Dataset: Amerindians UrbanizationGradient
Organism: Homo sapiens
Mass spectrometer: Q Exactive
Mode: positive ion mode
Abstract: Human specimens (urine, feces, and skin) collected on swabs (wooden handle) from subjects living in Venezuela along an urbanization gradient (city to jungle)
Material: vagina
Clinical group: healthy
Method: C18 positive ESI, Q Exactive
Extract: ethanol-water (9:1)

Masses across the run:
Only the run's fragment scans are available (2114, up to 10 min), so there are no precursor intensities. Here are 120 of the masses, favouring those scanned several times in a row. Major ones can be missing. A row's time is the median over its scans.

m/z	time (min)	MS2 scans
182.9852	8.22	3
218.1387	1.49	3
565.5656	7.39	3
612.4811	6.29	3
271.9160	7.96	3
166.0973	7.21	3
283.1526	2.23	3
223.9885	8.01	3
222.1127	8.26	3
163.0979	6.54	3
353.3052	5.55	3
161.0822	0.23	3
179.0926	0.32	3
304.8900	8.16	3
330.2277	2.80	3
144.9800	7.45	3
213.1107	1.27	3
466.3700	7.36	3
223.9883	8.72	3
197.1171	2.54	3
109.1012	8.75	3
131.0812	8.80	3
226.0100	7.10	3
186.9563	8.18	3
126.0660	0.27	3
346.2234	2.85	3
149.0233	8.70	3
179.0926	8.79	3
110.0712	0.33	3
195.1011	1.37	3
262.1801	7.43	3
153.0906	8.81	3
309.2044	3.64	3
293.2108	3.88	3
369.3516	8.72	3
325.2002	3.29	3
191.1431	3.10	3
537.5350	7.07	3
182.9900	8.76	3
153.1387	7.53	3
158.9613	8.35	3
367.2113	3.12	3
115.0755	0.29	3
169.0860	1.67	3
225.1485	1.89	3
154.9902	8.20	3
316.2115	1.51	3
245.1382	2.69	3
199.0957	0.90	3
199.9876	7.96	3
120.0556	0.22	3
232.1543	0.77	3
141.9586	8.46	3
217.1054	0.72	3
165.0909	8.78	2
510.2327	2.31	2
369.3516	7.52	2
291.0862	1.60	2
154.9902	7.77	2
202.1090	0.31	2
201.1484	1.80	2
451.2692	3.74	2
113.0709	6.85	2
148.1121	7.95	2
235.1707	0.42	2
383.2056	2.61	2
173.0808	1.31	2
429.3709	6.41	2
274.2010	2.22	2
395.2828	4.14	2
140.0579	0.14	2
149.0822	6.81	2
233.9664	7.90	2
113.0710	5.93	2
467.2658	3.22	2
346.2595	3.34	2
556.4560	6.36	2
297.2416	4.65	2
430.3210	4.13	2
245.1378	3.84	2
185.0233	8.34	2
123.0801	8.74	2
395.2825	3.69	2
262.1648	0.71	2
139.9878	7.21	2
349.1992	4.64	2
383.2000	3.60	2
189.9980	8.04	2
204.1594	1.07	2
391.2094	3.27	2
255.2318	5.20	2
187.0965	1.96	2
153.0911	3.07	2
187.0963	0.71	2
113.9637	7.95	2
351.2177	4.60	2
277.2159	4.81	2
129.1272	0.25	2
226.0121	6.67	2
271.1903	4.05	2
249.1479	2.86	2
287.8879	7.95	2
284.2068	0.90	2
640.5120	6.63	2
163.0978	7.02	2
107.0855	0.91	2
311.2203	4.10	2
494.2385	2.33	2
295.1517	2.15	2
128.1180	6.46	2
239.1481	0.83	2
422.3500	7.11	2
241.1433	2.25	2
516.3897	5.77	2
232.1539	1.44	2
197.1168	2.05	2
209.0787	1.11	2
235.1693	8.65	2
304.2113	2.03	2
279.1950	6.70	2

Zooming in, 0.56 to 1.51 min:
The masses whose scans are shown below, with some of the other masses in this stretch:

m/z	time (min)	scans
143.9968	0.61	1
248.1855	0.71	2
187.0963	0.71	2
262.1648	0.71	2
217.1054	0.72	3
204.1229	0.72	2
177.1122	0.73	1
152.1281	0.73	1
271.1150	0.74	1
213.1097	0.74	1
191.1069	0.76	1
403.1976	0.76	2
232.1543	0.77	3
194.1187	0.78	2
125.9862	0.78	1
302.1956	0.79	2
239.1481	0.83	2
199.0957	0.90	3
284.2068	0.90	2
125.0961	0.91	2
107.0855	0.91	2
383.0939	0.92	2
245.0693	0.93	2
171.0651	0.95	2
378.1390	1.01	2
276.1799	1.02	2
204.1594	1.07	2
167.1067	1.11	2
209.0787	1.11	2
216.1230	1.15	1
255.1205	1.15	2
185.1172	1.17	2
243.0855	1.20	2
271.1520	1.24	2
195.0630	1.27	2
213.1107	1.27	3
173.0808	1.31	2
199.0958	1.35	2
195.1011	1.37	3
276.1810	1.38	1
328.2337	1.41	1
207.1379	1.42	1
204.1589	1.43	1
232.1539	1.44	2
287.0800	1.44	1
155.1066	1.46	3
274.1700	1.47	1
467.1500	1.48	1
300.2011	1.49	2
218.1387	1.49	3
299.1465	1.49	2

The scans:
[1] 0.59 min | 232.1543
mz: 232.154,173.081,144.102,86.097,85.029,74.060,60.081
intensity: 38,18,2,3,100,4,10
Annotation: [M]+ of CAR 4:0, C11H22NO4; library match, given at the level the spectrum supports. Branching and the place of the chain on the backbone are not determined. (acylcarnitine).
Peak assignments:
  60.081 C3H10N+
  85.029 C4H5O2+
  144.102 C7H14NO2+ (loss of C4H8O2)
  173.081 C8H13O4+ (loss of C3H9N)
  232.154 C11H22NO4+ (precursor)

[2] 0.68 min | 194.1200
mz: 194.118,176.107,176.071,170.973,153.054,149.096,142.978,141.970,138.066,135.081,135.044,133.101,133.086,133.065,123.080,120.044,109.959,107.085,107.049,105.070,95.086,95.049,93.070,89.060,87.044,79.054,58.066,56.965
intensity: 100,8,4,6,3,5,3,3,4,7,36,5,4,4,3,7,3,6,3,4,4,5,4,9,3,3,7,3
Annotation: Low-mass fragments fit 89.060 C4H9O2+, 58.066 C3H8N+.

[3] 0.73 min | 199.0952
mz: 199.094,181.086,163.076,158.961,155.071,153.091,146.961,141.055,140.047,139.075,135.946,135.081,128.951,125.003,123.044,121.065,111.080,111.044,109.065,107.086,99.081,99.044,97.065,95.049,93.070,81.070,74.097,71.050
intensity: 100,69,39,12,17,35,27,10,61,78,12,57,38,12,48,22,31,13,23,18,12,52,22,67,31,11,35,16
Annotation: Losses from the precursor: H2O to 181.086, 2 H2O to 163.076, CH2O2 to 153.091, C2H4O2 to 139.075. Low-mass fragments fit 155.071 C8H11O3+, 141.055 C7H9O3+, 111.044 C6H7O2+, 109.065 C7H9O+, 107.086 C8H11+, 97.065 C6H9O+, 93.070 C7H9+, 81.070 C6H9+, 71.050 C4H7O+.

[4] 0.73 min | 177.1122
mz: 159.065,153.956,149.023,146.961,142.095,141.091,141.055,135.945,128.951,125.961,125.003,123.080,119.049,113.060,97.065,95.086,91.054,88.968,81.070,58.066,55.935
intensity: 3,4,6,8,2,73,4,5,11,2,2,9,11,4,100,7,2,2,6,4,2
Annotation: Ion C8H17O4+, likely [M+H]+ of C8H16O4; structure open.
Ranked candidates for C8H16O4 [M+H]+:
  CC(O)C1(O)CCC(O)OC1C (in silico): 0.18
  2,3-Dihydropyrenophorolic acid, CC(O)CCC(O)CCC(=O)O: 0.04
  not listed: 0.78
Peak assignments:
  81.070 C6H9+
  95.086 C7H11+
  97.065 C6H9O+
  141.091 C8H13O2+ (loss of 2 H2O)

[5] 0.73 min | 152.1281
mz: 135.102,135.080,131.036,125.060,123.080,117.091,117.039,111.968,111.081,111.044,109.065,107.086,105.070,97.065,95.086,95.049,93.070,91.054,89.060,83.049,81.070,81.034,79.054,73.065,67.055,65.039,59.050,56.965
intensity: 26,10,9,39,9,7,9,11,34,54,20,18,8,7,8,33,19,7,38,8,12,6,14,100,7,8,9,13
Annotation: Tentatively 2-(2-Ethoxyethoxy)ethanol, CCOCCOCCO (C6H14O3, [M+NH4]+). Much of the strong signal is not assigned to this ion.

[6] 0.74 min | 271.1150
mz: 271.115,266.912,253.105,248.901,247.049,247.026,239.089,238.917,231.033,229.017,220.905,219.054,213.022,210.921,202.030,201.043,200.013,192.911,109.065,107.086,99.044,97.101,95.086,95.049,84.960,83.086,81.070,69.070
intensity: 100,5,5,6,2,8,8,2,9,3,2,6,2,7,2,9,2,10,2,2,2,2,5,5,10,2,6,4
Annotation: Ion C11H20NaO6+, likely [M+Na]+ of C11H20O6; structure open.

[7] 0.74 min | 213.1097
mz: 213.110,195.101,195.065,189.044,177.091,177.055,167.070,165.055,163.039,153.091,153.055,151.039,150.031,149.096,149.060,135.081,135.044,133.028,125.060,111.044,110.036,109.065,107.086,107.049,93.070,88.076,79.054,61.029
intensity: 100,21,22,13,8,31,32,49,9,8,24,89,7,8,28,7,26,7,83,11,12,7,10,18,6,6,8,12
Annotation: Best ion formula, uncertain: C9H18NaO4+. The call may need more than this one scan. Much of the strong signal is not assigned to this ion.

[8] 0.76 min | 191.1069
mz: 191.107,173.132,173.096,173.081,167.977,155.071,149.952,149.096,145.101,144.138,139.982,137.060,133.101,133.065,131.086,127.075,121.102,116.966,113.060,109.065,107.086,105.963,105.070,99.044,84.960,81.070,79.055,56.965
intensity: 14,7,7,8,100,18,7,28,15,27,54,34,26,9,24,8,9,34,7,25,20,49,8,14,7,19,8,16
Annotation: Ion formula C12H15O2+; adduct and structure open. This scan alone may not settle the call. Much of the strong signal is not assigned to this ion.

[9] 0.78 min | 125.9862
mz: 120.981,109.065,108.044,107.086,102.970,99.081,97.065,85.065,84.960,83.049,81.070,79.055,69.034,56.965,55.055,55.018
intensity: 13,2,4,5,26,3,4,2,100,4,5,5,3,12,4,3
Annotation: Probably not a sample metabolite as such: calcium adduct ion, CaC3H4NO2+.

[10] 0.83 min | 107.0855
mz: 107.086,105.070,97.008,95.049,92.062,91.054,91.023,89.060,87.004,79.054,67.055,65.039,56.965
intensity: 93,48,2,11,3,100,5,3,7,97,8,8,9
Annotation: Ion formula C8H11+; adduct and structure open.
Ranked candidates for C8H12O [M+H-H2O]+:
  2,5-dimethylcyclohexa-2,4-dien-1-ol, CC1=CC=C(C)C(O)C1: 0.07
  1,5-dimethylcyclohexa-2,4-dien-1-ol, CC1=CC=CC(C)(O)C1: 0.06
  1,4-dimethylcyclohexa-2,4-dien-1-ol, CC1=CCC(C)(O)C=C1: 0.05
  not listed: 0.82
Peak assignments:
  65.039 C5H5+ (loss of C3H6)
  67.055 C5H7+ (loss of C3H4)
  79.054 C6H7+ (loss of C2H4)
  91.054 C7H7+ (loss of CH4)
  107.086 C8H11+ (precursor)

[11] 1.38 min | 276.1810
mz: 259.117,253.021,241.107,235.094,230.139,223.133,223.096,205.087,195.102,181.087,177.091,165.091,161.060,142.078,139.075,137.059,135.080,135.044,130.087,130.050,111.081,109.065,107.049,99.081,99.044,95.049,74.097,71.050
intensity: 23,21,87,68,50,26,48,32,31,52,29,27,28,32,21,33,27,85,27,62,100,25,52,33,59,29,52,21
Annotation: Ion C13H26NO5+, likely [M+H]+ of C13H25NO5; structure open. This scan alone may not settle the call.
Peak assignments:
  71.050 C4H7O+
  74.097 C4H12N+
  95.049 C6H7O+
  99.044 C5H7O2+
  99.081 C6H11O+
  107.049 C7H7O+
  109.065 C7H9O+
  111.081 C7H11O+
  130.050 C5H8NO3+
  130.087 C6H12NO2+
  135.044 C8H7O2+
  137.059 C8H9O2+
  139.075 C8H11O2+
  142.078 C11H10+•
  165.091 C10H13O2+
  177.091 C11H13O2+
  181.087 C10H13O3+
  195.102 C11H15O3+
  223.133 C13H19O3+ (loss of 2 H2O + NH3)
  230.139 C11H20NO4+ (loss of C2H6O)

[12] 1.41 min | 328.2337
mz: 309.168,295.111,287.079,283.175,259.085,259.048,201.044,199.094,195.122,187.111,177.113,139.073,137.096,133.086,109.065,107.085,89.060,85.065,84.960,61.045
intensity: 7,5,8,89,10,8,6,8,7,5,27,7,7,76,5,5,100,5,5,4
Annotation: Tentatively CCOCCOCCOCCOCCOCCOCCO (C14H30O7, [M+NH4]+).
Ranked candidates for C14H30O7 [M+NH4]+:
  CCOCCOCCOCCOCCOCCOCCO: 0.60
  not listed: 0.40
Peak assignments:
  85.065 C5H9O+
  89.060 C4H9O2+
  107.085 C8H11+
  109.065 C7H9O+
  137.096 C9H13O+
  177.113 C8H17O4+
  195.122 C8H19O5+
  283.175 C12H27O7+ (loss of C2H7N)

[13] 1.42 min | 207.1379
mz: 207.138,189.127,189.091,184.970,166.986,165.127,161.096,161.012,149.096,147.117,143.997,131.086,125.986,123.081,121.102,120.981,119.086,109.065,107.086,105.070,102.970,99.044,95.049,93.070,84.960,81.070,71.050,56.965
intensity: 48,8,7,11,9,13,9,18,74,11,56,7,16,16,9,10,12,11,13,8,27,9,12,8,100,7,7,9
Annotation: Ion formula C13H19O2+; adduct and structure open.

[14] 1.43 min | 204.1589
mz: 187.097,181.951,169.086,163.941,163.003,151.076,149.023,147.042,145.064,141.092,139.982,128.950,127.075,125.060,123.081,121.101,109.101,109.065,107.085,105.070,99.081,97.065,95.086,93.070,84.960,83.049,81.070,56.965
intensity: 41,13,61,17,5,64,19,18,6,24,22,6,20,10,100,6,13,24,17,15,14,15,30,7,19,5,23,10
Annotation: Ion C10H22NO3+, likely [M+NH4]+ of C10H18O3; structure open.
Peak assignments:
  81.070 C6H9+
  83.049 C5H7O+
  93.070 C7H9+
  95.086 C7H11+
  97.065 C6H9O+
  99.081 C6H11O+
  105.070 C8H9+
  107.085 C8H11+
  109.065 C7H9O+
  109.101 C8H13+
  127.075 C7H11O2+
  141.092 C8H13O2+

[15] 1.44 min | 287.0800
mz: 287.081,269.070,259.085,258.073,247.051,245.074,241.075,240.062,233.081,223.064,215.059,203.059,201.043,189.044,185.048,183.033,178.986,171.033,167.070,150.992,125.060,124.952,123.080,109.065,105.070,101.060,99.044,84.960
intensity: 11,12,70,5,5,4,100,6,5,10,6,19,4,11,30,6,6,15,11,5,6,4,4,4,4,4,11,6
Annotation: Likely metal adduct ion.

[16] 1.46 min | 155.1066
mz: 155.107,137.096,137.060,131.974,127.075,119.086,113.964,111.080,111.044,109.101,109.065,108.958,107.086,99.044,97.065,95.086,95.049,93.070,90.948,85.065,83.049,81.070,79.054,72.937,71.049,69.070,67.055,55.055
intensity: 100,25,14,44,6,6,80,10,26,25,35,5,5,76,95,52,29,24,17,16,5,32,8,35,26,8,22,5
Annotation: Ion C9H15O2+, likely [M+H]+ of C9H14O2; structure open.
Peak assignments:
  55.055 C4H7+
  67.055 C5H7+ (loss of C4H8O2)
  69.070 C5H9+ (loss of C4H6O2)
  71.049 C4H7O+ (loss of C5H8O)
  79.054 C6H7+ (loss of C3H8O2)
  81.070 C6H9+ (loss of C3H6O2)
  83.049 C5H7O+ (loss of C4H8O)
  85.065 C5H9O+ (loss of C4H6O)
  93.070 C7H9+ (loss of C2H6O2)
  95.049 C6H7O+ (loss of C3H8O)
  95.086 C7H11+ (loss of C2H4O2)
  97.065 C6H9O+ (loss of C3H6O)
  99.044 C5H7O2+ (loss of C4H8)
  107.086 C8H11+ (loss of CH4O2)
  109.065 C7H9O+ (loss of C2H6O)
  109.101 C8H13+ (loss of CH2O2)
  111.044 C6H7O2+ (loss of C3H8)
  111.080 C7H11O+ (loss of C2H4O)
  119.086 C9H11+ (loss of 2 H2O)
  127.075 C7H11O2+ (loss of C2H4)
  137.096 C9H13O+ (loss of H2O)
  155.107 C9H15O2+ (precursor)

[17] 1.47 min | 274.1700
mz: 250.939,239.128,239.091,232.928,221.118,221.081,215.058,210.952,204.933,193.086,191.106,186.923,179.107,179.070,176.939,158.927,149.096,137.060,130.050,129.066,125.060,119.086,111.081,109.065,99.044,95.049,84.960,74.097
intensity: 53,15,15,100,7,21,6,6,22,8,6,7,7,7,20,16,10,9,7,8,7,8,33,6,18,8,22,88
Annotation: Low-mass fragments fit 111.081 C7H11O+, 109.065 C7H9O+, 74.097 C4H12N+.

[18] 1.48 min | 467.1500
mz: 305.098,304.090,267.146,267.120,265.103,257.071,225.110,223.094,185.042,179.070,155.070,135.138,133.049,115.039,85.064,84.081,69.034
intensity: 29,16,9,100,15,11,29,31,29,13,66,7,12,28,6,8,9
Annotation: Losses from the precursor: C6H10O5 to 305.098. Low-mass fragments fit 115.039 C5H7O3+, 84.081 C5H10N+, 69.034 C4H5O+.

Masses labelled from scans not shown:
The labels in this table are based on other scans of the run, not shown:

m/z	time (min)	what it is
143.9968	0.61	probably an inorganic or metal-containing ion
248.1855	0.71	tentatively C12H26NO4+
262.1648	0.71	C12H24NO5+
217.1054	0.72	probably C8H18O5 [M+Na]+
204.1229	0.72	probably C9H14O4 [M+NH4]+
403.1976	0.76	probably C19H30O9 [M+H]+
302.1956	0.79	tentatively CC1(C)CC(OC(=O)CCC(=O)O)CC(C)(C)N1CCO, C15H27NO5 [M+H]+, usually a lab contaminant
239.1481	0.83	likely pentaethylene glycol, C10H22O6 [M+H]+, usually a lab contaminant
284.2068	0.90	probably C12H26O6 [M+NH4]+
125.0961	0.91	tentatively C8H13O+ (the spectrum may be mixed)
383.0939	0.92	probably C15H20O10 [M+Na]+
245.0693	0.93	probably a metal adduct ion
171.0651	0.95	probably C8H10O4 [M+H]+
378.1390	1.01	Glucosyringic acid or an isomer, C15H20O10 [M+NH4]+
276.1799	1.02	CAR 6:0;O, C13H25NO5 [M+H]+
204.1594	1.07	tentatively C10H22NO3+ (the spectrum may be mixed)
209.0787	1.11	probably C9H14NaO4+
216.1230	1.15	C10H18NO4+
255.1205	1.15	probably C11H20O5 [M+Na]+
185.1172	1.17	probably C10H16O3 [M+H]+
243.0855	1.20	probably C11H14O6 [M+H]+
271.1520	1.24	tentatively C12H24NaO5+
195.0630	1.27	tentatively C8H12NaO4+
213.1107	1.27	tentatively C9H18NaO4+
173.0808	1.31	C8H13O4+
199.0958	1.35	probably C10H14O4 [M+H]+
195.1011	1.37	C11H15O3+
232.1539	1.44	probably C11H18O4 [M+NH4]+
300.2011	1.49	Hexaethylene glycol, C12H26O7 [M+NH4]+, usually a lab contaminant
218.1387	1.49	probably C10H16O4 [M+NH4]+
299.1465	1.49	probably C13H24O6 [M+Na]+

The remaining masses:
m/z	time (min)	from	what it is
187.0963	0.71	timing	probably [M+H]+ of the molecule that gives 204.1229 (C9H14O4)
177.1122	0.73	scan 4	probably C8H16O4 [M+H]+
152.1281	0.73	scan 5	tentatively 2-(2-Ethoxyethoxy)ethanol, C6H14O3 [M+NH4]+ (the spectrum may be mixed), usually a lab contaminant
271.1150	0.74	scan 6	probably C11H20O6 [M+Na]+
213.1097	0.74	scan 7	tentatively C9H18NaO4+ (the spectrum may be mixed)
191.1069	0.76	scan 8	probably C12H15O2+ (the spectrum may be mixed)
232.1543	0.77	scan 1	putatively CAR 4:0, C11H22NO4 [M]+
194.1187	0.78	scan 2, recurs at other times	unassigned (perhaps background, or a peak's tail)
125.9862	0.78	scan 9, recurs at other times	probably a calcium adduct ion (perhaps background, or a peak's tail)
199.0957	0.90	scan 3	unassigned
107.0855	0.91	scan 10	C8H11+
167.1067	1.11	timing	probably [M+H-H2O]+ of the molecule that gives 185.1172 (C10H16O3)
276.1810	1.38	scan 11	probably C13H25NO5 [M+H]+
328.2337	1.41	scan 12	tentatively CCOCCOCCOCCOCCOCCOCCO, C14H30O7 [M+NH4]+, usually a lab contaminant
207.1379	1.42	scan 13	probably C13H19O2+
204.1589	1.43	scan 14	probably C10H18O3 [M+NH4]+
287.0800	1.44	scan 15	probably a metal adduct ion
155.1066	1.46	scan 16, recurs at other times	probably C9H14O2 [M+H]+ (perhaps background, or a peak's tail)
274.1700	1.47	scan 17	unassigned
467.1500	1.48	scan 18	unassigned

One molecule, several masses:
- At 0.72 min, 2 masses probably come from one molecule, C9H14O4: 204.1229 [M+NH4]+ and 187.0963 [M+H]+.
- At 1.17 min, 2 masses probably come from one molecule, C10H16O3: 185.1172 [M+H]+ and 167.1067 [M+H-H2O]+.